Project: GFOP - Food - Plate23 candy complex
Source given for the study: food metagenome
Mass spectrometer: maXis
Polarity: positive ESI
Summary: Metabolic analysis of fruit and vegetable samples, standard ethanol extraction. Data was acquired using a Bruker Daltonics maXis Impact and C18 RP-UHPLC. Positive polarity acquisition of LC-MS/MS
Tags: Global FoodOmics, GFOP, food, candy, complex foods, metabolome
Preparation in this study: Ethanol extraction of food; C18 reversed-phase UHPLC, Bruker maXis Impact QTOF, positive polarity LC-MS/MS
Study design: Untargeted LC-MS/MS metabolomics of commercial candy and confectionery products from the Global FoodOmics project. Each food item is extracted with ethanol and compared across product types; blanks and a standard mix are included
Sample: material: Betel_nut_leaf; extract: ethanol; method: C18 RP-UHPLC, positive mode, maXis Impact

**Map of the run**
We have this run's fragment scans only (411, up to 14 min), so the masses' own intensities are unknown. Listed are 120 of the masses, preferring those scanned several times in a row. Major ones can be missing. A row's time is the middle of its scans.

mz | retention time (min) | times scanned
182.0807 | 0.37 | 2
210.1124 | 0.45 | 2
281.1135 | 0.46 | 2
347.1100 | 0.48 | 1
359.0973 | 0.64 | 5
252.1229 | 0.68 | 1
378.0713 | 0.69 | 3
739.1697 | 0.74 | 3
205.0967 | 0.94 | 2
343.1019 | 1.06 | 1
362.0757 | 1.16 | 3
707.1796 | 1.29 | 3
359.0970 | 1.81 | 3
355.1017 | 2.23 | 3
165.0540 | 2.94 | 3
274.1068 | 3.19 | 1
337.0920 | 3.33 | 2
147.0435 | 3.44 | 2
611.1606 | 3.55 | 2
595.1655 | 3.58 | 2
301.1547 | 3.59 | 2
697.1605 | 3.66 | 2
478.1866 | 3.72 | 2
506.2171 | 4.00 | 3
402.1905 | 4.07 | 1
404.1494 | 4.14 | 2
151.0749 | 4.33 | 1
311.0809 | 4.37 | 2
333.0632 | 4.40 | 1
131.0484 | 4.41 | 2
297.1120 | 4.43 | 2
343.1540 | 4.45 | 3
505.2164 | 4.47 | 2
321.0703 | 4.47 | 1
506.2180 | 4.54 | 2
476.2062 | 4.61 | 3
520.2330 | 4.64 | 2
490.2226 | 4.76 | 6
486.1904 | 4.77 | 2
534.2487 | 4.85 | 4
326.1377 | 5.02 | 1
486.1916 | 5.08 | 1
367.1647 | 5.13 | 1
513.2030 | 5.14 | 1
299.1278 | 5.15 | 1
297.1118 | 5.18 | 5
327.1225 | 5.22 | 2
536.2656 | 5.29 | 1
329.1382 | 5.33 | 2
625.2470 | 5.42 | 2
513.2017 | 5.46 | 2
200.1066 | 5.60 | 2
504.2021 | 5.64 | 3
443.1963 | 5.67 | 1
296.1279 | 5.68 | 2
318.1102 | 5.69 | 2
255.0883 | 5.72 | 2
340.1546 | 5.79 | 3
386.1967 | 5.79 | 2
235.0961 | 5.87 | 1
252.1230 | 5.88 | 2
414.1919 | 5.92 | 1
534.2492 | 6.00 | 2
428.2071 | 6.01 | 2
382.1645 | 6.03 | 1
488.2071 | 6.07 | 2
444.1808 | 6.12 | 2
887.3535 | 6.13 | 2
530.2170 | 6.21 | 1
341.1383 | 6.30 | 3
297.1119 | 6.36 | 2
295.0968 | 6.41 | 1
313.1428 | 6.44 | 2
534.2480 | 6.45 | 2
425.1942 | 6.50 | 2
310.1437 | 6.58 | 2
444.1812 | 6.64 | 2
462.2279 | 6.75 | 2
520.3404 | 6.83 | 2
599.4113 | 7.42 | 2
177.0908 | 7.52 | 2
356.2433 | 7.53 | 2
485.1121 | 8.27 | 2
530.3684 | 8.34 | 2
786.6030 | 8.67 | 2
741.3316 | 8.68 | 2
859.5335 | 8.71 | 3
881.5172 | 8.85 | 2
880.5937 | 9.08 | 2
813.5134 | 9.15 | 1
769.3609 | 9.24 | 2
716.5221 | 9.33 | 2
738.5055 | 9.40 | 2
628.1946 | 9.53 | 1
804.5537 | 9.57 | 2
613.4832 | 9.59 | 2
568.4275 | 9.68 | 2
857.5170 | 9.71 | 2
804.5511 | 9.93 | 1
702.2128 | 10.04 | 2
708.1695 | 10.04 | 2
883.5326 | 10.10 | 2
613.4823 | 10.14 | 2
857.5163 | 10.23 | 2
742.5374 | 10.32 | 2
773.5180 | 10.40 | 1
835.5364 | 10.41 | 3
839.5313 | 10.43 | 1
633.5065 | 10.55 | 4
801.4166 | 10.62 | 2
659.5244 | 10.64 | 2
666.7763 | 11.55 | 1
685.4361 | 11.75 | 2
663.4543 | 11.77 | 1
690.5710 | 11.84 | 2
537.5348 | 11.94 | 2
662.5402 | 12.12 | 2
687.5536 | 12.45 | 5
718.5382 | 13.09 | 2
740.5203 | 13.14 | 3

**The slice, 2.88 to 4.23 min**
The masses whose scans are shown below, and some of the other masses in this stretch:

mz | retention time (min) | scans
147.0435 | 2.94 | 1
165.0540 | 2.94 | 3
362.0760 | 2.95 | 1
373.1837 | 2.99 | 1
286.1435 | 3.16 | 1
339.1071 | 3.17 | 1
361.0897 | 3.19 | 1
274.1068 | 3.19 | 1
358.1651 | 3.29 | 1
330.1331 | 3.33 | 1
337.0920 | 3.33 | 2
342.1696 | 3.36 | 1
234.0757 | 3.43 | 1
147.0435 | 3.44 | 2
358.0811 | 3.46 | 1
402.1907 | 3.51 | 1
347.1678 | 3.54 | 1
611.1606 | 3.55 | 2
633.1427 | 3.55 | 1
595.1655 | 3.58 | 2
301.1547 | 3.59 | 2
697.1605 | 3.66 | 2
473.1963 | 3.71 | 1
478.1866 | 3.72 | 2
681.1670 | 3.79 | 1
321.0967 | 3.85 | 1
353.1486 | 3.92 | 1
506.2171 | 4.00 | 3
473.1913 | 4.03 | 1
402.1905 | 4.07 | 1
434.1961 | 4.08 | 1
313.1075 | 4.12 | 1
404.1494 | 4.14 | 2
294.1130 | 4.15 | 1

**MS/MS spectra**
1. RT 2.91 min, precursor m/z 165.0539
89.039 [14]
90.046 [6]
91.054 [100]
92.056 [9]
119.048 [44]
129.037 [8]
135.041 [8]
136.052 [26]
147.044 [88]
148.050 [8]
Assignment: Composition C9H9O3+; not identified further. (p = 1.00). Likely class: Cinnamic acids and derivatives.
Annotated peaks:
  89.039 C7H5+ (loss of C2H4O3)
  91.054 C7H7+ (loss of C2H2O3)
  119.048 C8H7O+ (loss of CH2O2)
  136.052 C8H8O2+•
  147.044 C9H7O2+ (loss of H2O)

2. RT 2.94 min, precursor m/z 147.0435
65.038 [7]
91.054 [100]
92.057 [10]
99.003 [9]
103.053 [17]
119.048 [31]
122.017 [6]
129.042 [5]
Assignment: Composition C9H7O2+; not identified further. (p = 1.00).
Annotated peaks:
  65.038 C5H5+ (loss of C4H2O2)
  91.054 C7H7+ (loss of C2O2)
  103.053 C8H7+ (loss of CO2)
  119.048 C8H7O+ (loss of CO)

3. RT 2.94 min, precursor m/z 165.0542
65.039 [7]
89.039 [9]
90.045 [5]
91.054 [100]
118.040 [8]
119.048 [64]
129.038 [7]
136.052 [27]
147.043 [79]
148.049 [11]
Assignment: Composition C9H9O3+; not identified further. (p = 1.00). Likely class: Cinnamic acids and derivatives.
Annotated peaks:
  65.039 C5H5+ (loss of C4H4O3)
  89.039 C7H5+ (loss of C2H4O3)
  91.054 C7H7+ (loss of C2H2O3)
  119.048 C8H7O+ (loss of CH2O2)
  136.052 C8H8O2+•
  147.043 C9H7O2+ (loss of H2O)

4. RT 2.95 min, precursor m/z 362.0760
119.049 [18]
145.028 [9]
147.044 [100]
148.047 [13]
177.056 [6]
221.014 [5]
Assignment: No confident formula. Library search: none.

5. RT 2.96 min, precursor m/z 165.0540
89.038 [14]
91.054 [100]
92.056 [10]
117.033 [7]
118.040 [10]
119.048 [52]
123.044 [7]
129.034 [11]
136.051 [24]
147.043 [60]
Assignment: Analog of 4-Hydroxyphenyllactic acid (CC(O)(C(=O)O)c1ccc(O)cc1); mass difference -18.0106, -H2O. 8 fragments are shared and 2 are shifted. That gives C9H9O3+. Treat the relationship as a lead only.
Annotated peaks:
  89.038 C7H5+ (loss of C2H4O3)
  91.054 C7H7+ (loss of C2H2O3)
  119.048 C8H7O+ (loss of CH2O2)
  123.044 C7H7O2+ (loss of C2H2O)
  129.034 C9H5O+ (loss of 2 H2O)
  147.043 C9H7O2+ (loss of H2O)

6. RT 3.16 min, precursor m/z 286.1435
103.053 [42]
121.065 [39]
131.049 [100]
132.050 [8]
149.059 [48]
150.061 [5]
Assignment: Composition C17H20NO3+; not identified further. (p = 1.00).
Annotated peaks:
  103.053 C8H7+ (loss of C9H13NO3)
  121.065 C8H9O+ (loss of C9H11NO2)
  131.049 C9H7O+ (loss of C8H13NO2)
  149.059 C9H9O2+ (loss of C8H11NO)

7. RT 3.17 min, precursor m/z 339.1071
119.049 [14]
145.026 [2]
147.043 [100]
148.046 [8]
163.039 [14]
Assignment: C16H18O8, seen as [M+H]+. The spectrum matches 1,3,4-trihydroxy-5-[(E)-3-(4-hydroxyphenyl)prop-2-enoyl]oxycyclohexane-1-carboxylic acid, c1(C=CC(=O)OC2CC(O)(C(=O)O)CC(O)C2O)ccc(O)cc1 (MSI level 2). The spectrum does not separate it from 4-P-Coumaroylquinic acid (O=C(C=Cc1ccc(O)cc1)OC1C(O)CC(O)(C(=O)O)CC1O). Belongs to Organic oxygen compounds > Organooxygen compounds.
Annotated peaks:
  119.049 C8H7O+
  147.043 C9H7O2+ (loss of C7H12O6)

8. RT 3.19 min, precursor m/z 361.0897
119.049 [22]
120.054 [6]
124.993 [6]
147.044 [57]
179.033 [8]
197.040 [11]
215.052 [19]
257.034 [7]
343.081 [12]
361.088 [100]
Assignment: Appears at about the same time as scan 7, and together they fit one molecule, C16H18O8, as [M+H]+ there and [M+Na]+ here. Level 3: C16H18O8 | [M+Na]+ | 1,3,4-trihydroxy-5-[(E)-3-(4-hydroxyphenyl)prop-2-enoyl]oxycyclohexane-1-carboxylic acid or isomer | c1cc(O)ccc1C=CC(=O)OC1CC(O)(C(=O)O)CC(O)C1O. (Organic oxygen compounds > Organooxygen compounds).
Annotated peaks:
  119.049 C8H7O+
  147.044 C9H7O2+
  179.033 C9H7O4+ (loss of C7H11NaO4)
  197.040 C7H10NaO5+ (loss of C9H8O3)
  215.052 C7H12NaO6+ (loss of C9H6O2)
  361.088 precursor

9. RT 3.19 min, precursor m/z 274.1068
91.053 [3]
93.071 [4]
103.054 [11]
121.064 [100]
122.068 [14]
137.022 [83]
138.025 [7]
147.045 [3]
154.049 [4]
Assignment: Composition C15H16NO4+; not identified further. (p = 0.98).
Annotated peaks:
  103.054 C8H7+ (loss of C7H9NO4)
  121.064 C8H9O+ (loss of C7H7NO3)

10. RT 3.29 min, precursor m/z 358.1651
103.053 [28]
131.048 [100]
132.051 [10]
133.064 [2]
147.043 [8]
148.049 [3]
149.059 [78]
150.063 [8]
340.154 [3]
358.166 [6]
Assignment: Best ion formula, uncertain: C20H24NO5+. (p = 0.78).
Annotated peaks:
  103.053 C8H7+
  131.048 C9H7O+
  147.043 C9H7O2+
  149.059 C9H9O2+
  358.166 precursor

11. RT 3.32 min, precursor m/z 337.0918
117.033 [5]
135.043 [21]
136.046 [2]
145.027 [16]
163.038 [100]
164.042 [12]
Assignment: Ion C16H17O8+, likely [M+H]+ of C16H16O8; structure open. (p = 0.81). Likely class: Cinnamic acids and derivatives.
Structure candidates for C16H16O8 [M+H]+, most likely first:
  Dactylifric acid, O=C(C=Cc1ccc(O)c(O)c1)OC1C=C(C(=O)O)CC(O)C1O: 0.14
  3-Caffeoylquinic acid lactone, O=C(C=Cc1ccc(O)c(O)c1)OC1CC2(O)CC(OC2=O)C1O: 0.09
  4-o-caffeoylshikimic acid, O=C(C=Cc1ccc(O)c(O)c1)OC1C(O)C=C(C(=O)O)CC1O: 0.07
  O=C(C=Cc1ccc(O)c(O)c1)OC12CC(O)C(O)C(C1)OC2=O: 0.05
  none of these: 0.65
Annotated peaks:
  117.033 C8H5O+
  135.043 C8H7O2+
  145.027 C9H5O2+ (loss of C7H12O6)
  163.038 C9H7O3+ (loss of C7H10O5)

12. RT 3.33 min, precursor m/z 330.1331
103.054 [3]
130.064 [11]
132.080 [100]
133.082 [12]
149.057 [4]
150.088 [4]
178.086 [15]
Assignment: Best ion formula, uncertain: C18H20NO5+. (p = 0.63).
Annotated peaks:
  130.064 C9H8N+
  132.080 C9H10N+ (loss of C9H10O5)
  178.086 C10H12NO2+ (loss of C8H8O3)

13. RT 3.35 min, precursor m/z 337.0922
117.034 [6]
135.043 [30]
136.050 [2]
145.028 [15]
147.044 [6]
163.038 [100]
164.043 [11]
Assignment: Ion C16H17O8+, likely [M+H]+ of C16H16O8; structure open. (p = 0.81). Likely class: Cinnamic acids and derivatives.
Structure candidates for C16H16O8 [M+H]+, most likely first:
  Dactylifric acid, O=C(C=Cc1ccc(O)c(O)c1)OC1C=C(C(=O)O)CC(O)C1O: 0.14
  3-Caffeoylquinic acid lactone, O=C(C=Cc1ccc(O)c(O)c1)OC1CC2(O)CC(OC2=O)C1O: 0.09
  4-o-caffeoylshikimic acid, O=C(C=Cc1ccc(O)c(O)c1)OC1C(O)C=C(C(=O)O)CC1O: 0.07
  O=C(C=Cc1ccc(O)c(O)c1)OC12CC(O)C(O)C(C1)OC2=O: 0.05
  none of these: 0.65
Annotated peaks:
  117.034 C8H5O+
  135.043 C8H7O2+
  145.028 C9H5O2+ (loss of C7H12O6)
  147.044 C9H7O2+ (loss of C7H10O6)
  163.038 C9H7O3+ (loss of C7H10O5)

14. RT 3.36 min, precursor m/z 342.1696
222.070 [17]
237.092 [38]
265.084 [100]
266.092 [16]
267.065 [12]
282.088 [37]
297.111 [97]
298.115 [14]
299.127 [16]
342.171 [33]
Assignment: Composition C20H24NO4+; not identified further. (p = 1.00). Likely class: Aporphines.
Annotated peaks:
  237.092 C16H13O2+ (loss of C4H11NO2)
  265.084 C17H13O3+
  266.092 C17H14O3+•
  282.088 C17H14O4+•
  297.111 C18H17O4+ (loss of C2H7N)
  299.127 C18H19O4+ (loss of C2H5N)
  342.171 precursor

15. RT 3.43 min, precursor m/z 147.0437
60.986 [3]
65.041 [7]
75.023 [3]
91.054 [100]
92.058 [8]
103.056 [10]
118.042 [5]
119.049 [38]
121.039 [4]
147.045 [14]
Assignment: Composition C9H7O2+; not identified further. (p = 1.00).
Annotated peaks:
  91.054 C7H7+ (loss of C2O2)
  119.049 C8H7O+ (loss of CO)
  147.045 precursor

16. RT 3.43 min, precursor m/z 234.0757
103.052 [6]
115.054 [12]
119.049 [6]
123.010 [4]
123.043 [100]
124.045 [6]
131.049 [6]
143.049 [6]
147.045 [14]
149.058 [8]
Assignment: Best ion formula, uncertain: C12H12NO4+. (p = 0.59).
Annotated peaks:
  115.054 C9H7+ (loss of C3H5NO4)
  119.049 C8H7O+ (loss of C4H5NO3)
  123.043 C7H7O2+ (loss of C5H5NO2)
  131.049 C9H7O+ (loss of C3H5NO3)
  143.049 C10H7O+ (loss of C2H5NO3)

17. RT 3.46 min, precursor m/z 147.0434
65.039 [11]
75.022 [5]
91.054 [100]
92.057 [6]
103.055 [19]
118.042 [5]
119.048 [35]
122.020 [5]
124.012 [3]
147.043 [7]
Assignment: Mass differences fit CO to 119.048. Low-mass fragments fit 91.054 C7H7+. No confident formula. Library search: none.

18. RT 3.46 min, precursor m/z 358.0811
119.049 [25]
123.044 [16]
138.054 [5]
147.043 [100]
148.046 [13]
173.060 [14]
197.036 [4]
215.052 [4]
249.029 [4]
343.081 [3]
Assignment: Low-mass fragments fit 123.044 C7H7O2+. No confident formula. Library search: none.

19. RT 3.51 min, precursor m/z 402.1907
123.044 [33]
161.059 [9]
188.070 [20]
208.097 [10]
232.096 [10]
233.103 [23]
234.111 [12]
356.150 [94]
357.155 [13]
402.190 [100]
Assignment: Ion C22H28NO6+, likely [M+H]+ of C22H27NO6; structure open. (p = 0.94).
Annotated peaks:
  123.044 C7H7O2+
  161.059 C10H9O2+
  188.070 C11H10NO2+
  232.096 C13H14NO3+ (loss of C9H14O3)
  233.103 C13H15NO3+•
  234.111 C13H16NO3+ (loss of C9H12O3)
  356.150 C20H22NO5+ (loss of C2H6O)
  402.190 precursor

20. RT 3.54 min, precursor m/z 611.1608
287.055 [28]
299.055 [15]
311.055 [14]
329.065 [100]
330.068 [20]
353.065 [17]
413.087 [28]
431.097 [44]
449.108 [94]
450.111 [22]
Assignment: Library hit: O=c1cc(-c2ccc(O)c(O)c2)oc2c(C3OC(CO)C(O)C(O)C3OC3OC(CO)C(O)C(O)C3O)c(O)cc(O)c12; C27H30O16; [M+H]+. The spectrum does not separate it from Meloside L (O=c1cc(-c2ccc(O)c(O)c2)oc2cc(O)c(C3OC(CO)C(O)C(O)C3OC3OC(CO)C(O)C(O)C3O)c(O)c12). Compound class: Flavonoids.
Annotated peaks:
  287.055 C15H11O6+
  299.055 C16H11O6+
  311.055 C17H11O6+
  329.065 C17H13O7+
  353.065 C19H13O7+
  413.087 C21H17O9+ (loss of C6H14O7)
  431.097 C21H19O10+ (loss of C6H12O6)
  449.108 C21H21O11+ (loss of C6H10O5)

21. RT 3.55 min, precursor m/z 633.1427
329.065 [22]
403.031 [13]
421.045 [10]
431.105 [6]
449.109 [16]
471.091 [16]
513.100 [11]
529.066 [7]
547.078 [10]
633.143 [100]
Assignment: Appears at about the same time as scan 20, and the two masses fit one molecule, C27H30O16, as [M+H]+ there and [M+Na]+ here. Without that clue: [M+Na]+ of C27H30O16; probably 2''-O-Galactopyranosylorientin, O=c1cc(-c2ccc(O)c(O)c2)oc2c(C3OC(CO)C(O)C(O)C3OC3OC(CO)C(O)C(O)C3O)c(O)cc(O)c12 or a near isomer. (p = 0.82).
Structure candidates for C27H30O16 [M+Na]+, most likely first:
  2''-O-Galactopyranosylorientin, O=c1cc(-c2ccc(O)c(O)c2)oc2c(C3OC(CO)C(O)C(O)C3OC3OC(CO)C(O)C(O)C3O)c(O)cc(O)c12: 0.15
  Lutonarin, O=c1cc(-c2ccc(O)c(O)c2)oc2cc(OC3OC(CO)C(O)C(O)C3O)c(C3OC(CO)C(O)C(O)C3O)c(O)c12: 0.04
  none of these: 0.81
Annotated peaks:
  329.065 C17H13O7+
  471.091 C23H19O11+
  633.143 precursor

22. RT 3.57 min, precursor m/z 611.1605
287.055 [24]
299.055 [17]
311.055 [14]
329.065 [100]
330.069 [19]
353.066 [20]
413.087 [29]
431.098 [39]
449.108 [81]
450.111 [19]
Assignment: Composition C27H31O16+; not identified further. (p = 1.00). Likely class: Flavonoids.
Annotated peaks:
  287.055 C15H11O6+
  299.055 C16H11O6+
  311.055 C17H11O6+
  329.065 C17H13O7+
  353.066 C19H13O7+
  413.087 C21H17O9+ (loss of C6H14O7)
  431.098 C21H19O10+ (loss of C6H12O6)
  449.108 C21H21O11+ (loss of C6H10O5)

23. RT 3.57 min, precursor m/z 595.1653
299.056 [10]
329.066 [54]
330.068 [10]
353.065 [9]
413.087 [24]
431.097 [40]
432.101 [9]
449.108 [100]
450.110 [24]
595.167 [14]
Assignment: Composition C27H31O15+; not identified further. (p = 1.00). Likely class: Flavonoids.
Annotated peaks:
  299.056 C16H11O6+
  329.066 C17H13O7+
  353.065 C19H13O7+
  413.087 C21H17O9+ (loss of C6H14O6)
  431.097 C21H19O10+ (loss of C6H12O5)
  449.108 C21H21O11+ (loss of C6H10O4)
  595.167 precursor

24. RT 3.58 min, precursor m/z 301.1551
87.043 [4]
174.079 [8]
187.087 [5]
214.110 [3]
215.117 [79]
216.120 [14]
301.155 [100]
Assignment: Ion C17H21N2O3+, likely [M+H]+ of C17H20N2O3; structure open. (p = 0.78).
Annotated peaks:
  87.043 C4H7O2+
  187.087 C11H11N2O+ (loss of C6H10O2)
  215.117 C13H15N2O+ (loss of C4H6O2)
  301.155 precursor

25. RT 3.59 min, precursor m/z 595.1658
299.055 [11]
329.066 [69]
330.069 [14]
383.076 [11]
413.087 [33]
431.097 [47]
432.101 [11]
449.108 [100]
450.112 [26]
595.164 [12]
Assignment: Composition C27H31O15+; not identified further. (p = 1.00). Likely class: Flavonoids.
Annotated peaks:
  299.055 C16H11O6+
  329.066 C17H13O7+
  383.076 C20H15O8+
  413.087 C21H17O9+ (loss of C6H14O6)
  431.097 C21H19O10+ (loss of C6H12O5)
  449.108 C21H21O11+ (loss of C6H10O4)
  595.164 precursor

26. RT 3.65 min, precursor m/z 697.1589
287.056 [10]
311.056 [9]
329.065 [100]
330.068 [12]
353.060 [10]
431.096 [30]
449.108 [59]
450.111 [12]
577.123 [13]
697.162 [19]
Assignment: Ion C30H33O19+, likely [M+H]+ of C30H32O19; structure open. (p = 0.96). Likely class: Flavonoids.
Structure candidates for C30H32O19 [M+H]+, most likely first:
  O=C(O)CC(=O)OCC1OC(OC2C(c3c(O)cc(O)c4c(=O)cc(-c5ccc(O)c(O)c5)oc34)OC(CO)C(O)C2O)C(O)C(O)C1O (in silico): 0.15
  none of these: 0.85
Annotated peaks:
  287.056 C15H11O6+
  311.056 C17H11O6+
  329.065 C17H13O7+
  431.096 C21H19O10+
  449.108 C21H21O11+
  697.162 precursor

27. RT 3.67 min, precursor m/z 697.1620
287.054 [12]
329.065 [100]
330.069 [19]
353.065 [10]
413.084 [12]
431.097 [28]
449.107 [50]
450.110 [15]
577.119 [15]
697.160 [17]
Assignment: Ion C30H33O19+, likely [M+H]+ of C30H32O19; structure open. (p = 0.95). Likely class: Flavonoids.
Structure candidates for C30H32O19 [M+H]+, most likely first:
  O=C(O)CC(=O)OCC1OC(OC2C(c3c(O)cc(O)c4c(=O)cc(-c5ccc(O)c(O)c5)oc34)OC(CO)C(O)C2O)C(O)C(O)C1O (in silico): 0.15
  none of these: 0.85
Annotated peaks:
  287.054 C15H11O6+
  329.065 C17H13O7+
  353.065 C19H13O7+
  413.084 C21H17O9+
  431.097 C21H19O10+
  449.107 C21H21O11+
  577.119 C26H25O15+ (loss of C4H8O4)
  697.160 precursor

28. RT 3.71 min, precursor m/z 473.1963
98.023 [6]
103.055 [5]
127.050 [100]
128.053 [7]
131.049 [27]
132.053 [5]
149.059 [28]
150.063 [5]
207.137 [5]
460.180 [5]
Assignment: Low-mass fragments fit 127.050 C5H7N2O2+, 98.023 C4H4NO2+. No confident formula. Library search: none.

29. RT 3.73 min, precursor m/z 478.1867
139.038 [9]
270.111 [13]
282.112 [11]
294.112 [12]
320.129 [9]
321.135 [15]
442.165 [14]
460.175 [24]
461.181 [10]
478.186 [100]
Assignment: Ion C27H28NO7+, likely [M+H]+ of C27H27NO7; structure open. (p = 0.82).
Annotated peaks:
  139.038 C7H7O3+
  270.111 C16H16NO3+
  282.112 C17H16NO3+ (loss of C10H12O4)
  294.112 C18H16NO3+ (loss of C9H12O4)
  320.129 C20H18NO3+ (loss of C7H10O4)
  321.135 C20H19NO3+•
  442.165 C27H24NO5+ (loss of 2 H2O)
  460.175 C27H26NO6+ (loss of H2O)
  478.186 precursor

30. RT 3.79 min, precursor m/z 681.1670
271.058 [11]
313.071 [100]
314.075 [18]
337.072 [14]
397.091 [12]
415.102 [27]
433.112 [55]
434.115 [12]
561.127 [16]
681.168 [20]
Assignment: Ion C30H33O18+, likely [M+H]+ of C30H32O18; structure open. (p = 0.96).
Structure candidates for C30H32O18 [M+H]+, most likely first:
  O=C(O)CC(=O)OCC1OC(OC2C(c3c(O)cc(O)c4c(=O)cc(-c5ccc(O)cc5)oc34)OC(CO)C(O)C2O)C(O)C(O)C1O (in silico): 0.15
  O=C(O)CC(=O)OCC1OC(Oc2cc(O)c3c(=O)c(-c4ccc(O)cc4)coc3c2C2OC(CO)C(O)C(O)C2O)C(O)C(O)C1O: 0.04
  none of these: 0.81
Annotated peaks:
  271.058 C15H11O5+
  313.071 C17H13O6+
  397.091 C21H17O8+
  415.102 C21H19O9+
  433.112 C21H21O10+
  681.168 precursor

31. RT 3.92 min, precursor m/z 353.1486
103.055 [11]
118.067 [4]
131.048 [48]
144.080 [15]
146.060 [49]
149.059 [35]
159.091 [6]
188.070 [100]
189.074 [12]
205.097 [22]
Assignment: Composition C20H21N2O4+; not identified further. (p = 1.00).
Annotated peaks:
  103.055 C8H7+
  131.048 C9H7O+
  144.080 C10H10N+
  146.060 C9H8NO+
  149.059 C9H9O2+
  159.091 C10H11N2+ (loss of C10H10O4)
  188.070 C11H10NO2+ (loss of C9H11NO2)
  205.097 C11H13N2O2+ (loss of C9H8O2)

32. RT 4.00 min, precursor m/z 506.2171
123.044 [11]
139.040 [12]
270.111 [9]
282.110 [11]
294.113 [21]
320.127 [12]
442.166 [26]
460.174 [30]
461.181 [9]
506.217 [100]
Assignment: Best ion formula, uncertain: C29H32NO7+. (p = 0.65).
Annotated peaks:
  123.044 C7H7O2+
  270.111 C16H16NO3+
  282.110 C17H16NO3+
  294.113 C18H16NO3+
  320.127 C20H18NO3+ (loss of C9H14O4)
  442.166 C27H24NO5+
  460.174 C27H26NO6+ (loss of C2H6O)
  461.181 C27H27NO6+•
  506.217 precursor

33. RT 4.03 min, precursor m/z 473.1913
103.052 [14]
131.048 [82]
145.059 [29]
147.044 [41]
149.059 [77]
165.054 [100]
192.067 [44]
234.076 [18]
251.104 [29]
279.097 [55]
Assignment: No confident formula. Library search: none.

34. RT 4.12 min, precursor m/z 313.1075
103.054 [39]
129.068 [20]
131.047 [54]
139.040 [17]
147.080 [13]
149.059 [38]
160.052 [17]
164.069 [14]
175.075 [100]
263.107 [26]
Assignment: Composition C18H17O5+; not identified further. (p = 0.95).
Annotated peaks:
  103.054 C8H7+
  147.080 C10H11O+ (loss of C8H6O4)
  149.059 C9H9O2+ (loss of C9H8O3)
  160.052 C10H8O2+•
  175.075 C11H11O2+ (loss of C7H6O3)

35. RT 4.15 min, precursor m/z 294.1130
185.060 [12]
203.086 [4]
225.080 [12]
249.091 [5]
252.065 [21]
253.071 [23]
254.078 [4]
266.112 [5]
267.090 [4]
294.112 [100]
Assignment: Mass differences fit C3H6 to 252.065, CH3NO to 249.091. No confident formula. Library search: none.

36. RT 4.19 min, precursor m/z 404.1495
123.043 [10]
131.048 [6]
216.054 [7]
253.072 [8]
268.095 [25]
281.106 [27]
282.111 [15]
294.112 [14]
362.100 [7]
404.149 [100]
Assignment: Ion C24H22NO5+, likely [M+H]+ of C24H21NO5; structure open. (p = 0.82).
Annotated peaks:
  123.043 C7H7O2+
  131.048 C9H7O+
  253.072 C15H11NO3+•
  268.095 C16H14NO3+ (loss of C8H8O2)
  282.111 C17H16NO3+ (loss of C7H6O2)
  294.112 C18H16NO3+ (loss of C6H6O2)
  362.100 C21H16NO5+ (loss of C3H6)
  404.149 precursor

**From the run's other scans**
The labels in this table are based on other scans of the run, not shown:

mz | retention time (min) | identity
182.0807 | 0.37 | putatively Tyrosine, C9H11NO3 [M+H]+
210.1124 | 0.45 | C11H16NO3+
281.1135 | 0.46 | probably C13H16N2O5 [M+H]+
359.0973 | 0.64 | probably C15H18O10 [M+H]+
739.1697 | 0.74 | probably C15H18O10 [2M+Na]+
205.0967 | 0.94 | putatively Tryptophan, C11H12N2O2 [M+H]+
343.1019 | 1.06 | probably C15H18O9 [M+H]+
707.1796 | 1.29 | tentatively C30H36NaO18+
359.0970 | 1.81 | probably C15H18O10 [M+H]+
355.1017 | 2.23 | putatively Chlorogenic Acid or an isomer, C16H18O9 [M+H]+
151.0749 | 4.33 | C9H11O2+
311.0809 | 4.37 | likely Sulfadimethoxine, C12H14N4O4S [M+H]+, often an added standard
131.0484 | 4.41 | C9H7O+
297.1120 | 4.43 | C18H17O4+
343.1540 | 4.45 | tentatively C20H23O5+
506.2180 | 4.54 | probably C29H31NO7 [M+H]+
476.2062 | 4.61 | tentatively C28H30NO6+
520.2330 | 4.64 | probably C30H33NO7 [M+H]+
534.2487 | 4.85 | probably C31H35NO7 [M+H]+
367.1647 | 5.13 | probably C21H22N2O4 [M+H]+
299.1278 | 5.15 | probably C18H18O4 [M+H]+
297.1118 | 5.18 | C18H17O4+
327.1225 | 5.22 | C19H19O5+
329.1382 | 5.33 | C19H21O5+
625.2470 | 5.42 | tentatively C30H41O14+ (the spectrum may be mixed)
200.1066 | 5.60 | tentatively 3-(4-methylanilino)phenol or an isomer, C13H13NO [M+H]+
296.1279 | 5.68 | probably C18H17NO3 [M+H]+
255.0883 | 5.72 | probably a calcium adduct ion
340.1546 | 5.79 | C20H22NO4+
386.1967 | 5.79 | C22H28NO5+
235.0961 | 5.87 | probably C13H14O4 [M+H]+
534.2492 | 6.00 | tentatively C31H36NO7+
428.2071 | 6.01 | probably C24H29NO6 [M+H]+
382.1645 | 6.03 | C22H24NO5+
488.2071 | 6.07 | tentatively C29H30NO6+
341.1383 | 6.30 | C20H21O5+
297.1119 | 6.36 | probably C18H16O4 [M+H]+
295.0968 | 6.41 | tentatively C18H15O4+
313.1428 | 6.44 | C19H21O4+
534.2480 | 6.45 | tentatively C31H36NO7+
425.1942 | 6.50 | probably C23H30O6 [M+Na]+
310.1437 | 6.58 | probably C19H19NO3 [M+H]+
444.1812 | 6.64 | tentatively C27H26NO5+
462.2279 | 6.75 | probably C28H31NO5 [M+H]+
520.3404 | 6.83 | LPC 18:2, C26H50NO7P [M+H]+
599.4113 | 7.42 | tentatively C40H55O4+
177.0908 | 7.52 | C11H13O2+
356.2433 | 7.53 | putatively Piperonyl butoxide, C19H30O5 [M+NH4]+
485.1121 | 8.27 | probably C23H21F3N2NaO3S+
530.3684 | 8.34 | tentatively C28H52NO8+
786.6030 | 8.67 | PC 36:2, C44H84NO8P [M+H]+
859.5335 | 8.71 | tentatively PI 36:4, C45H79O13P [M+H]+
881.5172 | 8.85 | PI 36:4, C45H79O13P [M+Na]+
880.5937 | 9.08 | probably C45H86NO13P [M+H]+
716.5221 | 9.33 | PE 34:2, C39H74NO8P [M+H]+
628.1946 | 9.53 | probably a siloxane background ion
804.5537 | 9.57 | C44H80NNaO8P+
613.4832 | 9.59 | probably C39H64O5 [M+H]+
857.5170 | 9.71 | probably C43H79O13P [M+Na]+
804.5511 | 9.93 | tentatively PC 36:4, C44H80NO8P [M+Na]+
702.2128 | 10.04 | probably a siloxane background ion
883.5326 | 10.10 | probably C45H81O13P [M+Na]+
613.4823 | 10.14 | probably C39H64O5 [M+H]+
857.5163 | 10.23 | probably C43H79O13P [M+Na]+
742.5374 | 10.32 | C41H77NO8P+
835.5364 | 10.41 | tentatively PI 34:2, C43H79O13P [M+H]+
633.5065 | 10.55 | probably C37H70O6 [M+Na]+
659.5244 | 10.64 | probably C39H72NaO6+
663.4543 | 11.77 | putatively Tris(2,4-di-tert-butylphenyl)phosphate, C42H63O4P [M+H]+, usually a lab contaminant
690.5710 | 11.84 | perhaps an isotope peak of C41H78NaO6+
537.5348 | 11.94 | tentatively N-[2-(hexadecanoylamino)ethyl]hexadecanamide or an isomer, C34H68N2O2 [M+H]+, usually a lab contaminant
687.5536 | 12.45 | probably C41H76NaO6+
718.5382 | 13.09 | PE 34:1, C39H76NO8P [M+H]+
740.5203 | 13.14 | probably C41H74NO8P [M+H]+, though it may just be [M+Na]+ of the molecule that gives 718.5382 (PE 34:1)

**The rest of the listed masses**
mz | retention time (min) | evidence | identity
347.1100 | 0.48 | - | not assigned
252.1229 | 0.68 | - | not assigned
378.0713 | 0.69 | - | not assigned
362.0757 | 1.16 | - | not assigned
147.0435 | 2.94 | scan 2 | C9H7O2+
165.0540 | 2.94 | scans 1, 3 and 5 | C9H9O3+
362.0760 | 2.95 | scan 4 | not assigned
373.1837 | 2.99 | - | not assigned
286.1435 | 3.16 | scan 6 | C17H20NO3+
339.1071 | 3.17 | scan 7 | putatively 1,3,4-trihydroxy-5-[(E)-3-(4-hydroxyphenyl)prop-2-enoyl]oxycyclohexane-1-carboxylic acid or an isomer, C16H18O8 [M+H]+
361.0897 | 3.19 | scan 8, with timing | probably [M+Na]+ of the molecule that gives 339.1071 (C16H18O8)
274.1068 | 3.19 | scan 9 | C15H16NO4+
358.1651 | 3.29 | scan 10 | tentatively C20H24NO5+
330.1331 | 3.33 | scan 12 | tentatively C18H20NO5+
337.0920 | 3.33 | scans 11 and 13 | probably C16H16O8 [M+H]+
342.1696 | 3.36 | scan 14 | C20H24NO4+
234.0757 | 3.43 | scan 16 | tentatively C12H12NO4+
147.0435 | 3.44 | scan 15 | C9H7O2+
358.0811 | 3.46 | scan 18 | not assigned
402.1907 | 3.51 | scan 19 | probably C22H27NO6 [M+H]+
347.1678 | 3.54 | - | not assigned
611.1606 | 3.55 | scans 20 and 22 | putatively O=c1cc(-c2ccc(O)c(O)c2)oc2c(C3OC(CO)C(O)C(O)C3OC3OC(CO)C(O)C(O)C3O)c(O)cc(O)c12 or an isomer, C27H30O16 [M+H]+
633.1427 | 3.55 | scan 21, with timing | likely 2''-O-Galactopyranosylorientin or an isomer, C27H30O16 [M+Na]+, though it may just be [M+Na]+ of the molecule that gives 611.1606 (C27H30O16)
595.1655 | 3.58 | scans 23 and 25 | C27H31O15+
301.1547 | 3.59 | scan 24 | probably C17H20N2O3 [M+H]+
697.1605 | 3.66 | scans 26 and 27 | probably C30H32O19 [M+H]+
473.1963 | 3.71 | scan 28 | not assigned
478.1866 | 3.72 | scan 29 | probably C27H27NO7 [M+H]+
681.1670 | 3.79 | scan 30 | probably C30H32O18 [M+H]+
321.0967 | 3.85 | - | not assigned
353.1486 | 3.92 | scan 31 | C20H21N2O4+
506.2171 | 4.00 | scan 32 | tentatively C29H32NO7+
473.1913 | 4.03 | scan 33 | not assigned
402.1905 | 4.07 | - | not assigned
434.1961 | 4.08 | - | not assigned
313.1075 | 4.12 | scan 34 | C18H17O5+
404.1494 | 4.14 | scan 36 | probably C24H21NO5 [M+H]+
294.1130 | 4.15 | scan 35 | not assigned
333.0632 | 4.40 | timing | probably [M+Na]+ of the molecule that gives 311.0809 (likely Sulfadimethoxine), often an added standard
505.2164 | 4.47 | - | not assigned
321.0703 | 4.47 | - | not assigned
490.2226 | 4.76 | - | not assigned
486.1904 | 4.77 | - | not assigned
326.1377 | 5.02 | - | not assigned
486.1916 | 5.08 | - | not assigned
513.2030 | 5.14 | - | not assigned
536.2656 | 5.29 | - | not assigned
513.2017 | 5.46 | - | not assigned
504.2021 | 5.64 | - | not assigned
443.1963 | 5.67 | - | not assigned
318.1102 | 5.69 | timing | probably [M+Na]+ of the molecule that gives 296.1279 (C18H17NO3)
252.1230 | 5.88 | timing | probably [M+NH4]+ of the molecule that gives 235.0961 (C13H14O4)
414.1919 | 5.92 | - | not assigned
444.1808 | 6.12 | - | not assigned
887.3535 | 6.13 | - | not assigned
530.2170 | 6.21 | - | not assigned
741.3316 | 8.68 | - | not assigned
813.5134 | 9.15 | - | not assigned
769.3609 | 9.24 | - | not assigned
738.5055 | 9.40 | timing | probably [M+Na]+ of the molecule that gives 716.5221 (PE 34:2)
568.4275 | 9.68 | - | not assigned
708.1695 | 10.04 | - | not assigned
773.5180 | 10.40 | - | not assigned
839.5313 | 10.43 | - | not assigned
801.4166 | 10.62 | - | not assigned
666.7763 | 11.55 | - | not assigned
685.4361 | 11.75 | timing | probably [M+Na]+ of the molecule that gives 663.4543 (putatively Tris(2,4-di-tert-butylphenyl)phosphate), usually a lab contaminant
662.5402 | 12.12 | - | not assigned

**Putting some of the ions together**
- At 3.17 min, 2 masses probably come from one molecule, putatively 1,3,4-trihydroxy-5-[(E)-3-(4-hydroxyphenyl)prop-2-enoyl]oxycyclohexane-1-carboxylic acid or an isomer (C16H18O8): 339.1071 [M+H]+ and 361.0897 [M+Na]+.
- At 4.37 min, 2 masses probably come from one molecule, likely Sulfadimethoxine (C12H14N4O4S), often an added standard: 311.0809 [M+H]+ and 333.0632 [M+Na]+.
- At 5.68 min, 2 masses probably come from one molecule, C18H17NO3: 296.1279 [M+H]+ and 318.1102 [M+Na]+.
- At 5.87 min, 2 masses probably come from one molecule, C13H14O4: 235.0961 [M+H]+ and 252.1230 [M+NH4]+.
- At 9.33 min, 2 masses probably come from one molecule, PE 34:2 (C39H74NO8P): 716.5221 [M+H]+ and 738.5055 [M+Na]+.
- At 11.77 min, 2 masses probably come from one molecule, putatively Tris(2,4-di-tert-butylphenyl)phosphate (C42H63O4P), usually a lab contaminant: 663.4543 [M+H]+ and 685.4361 [M+Na]+.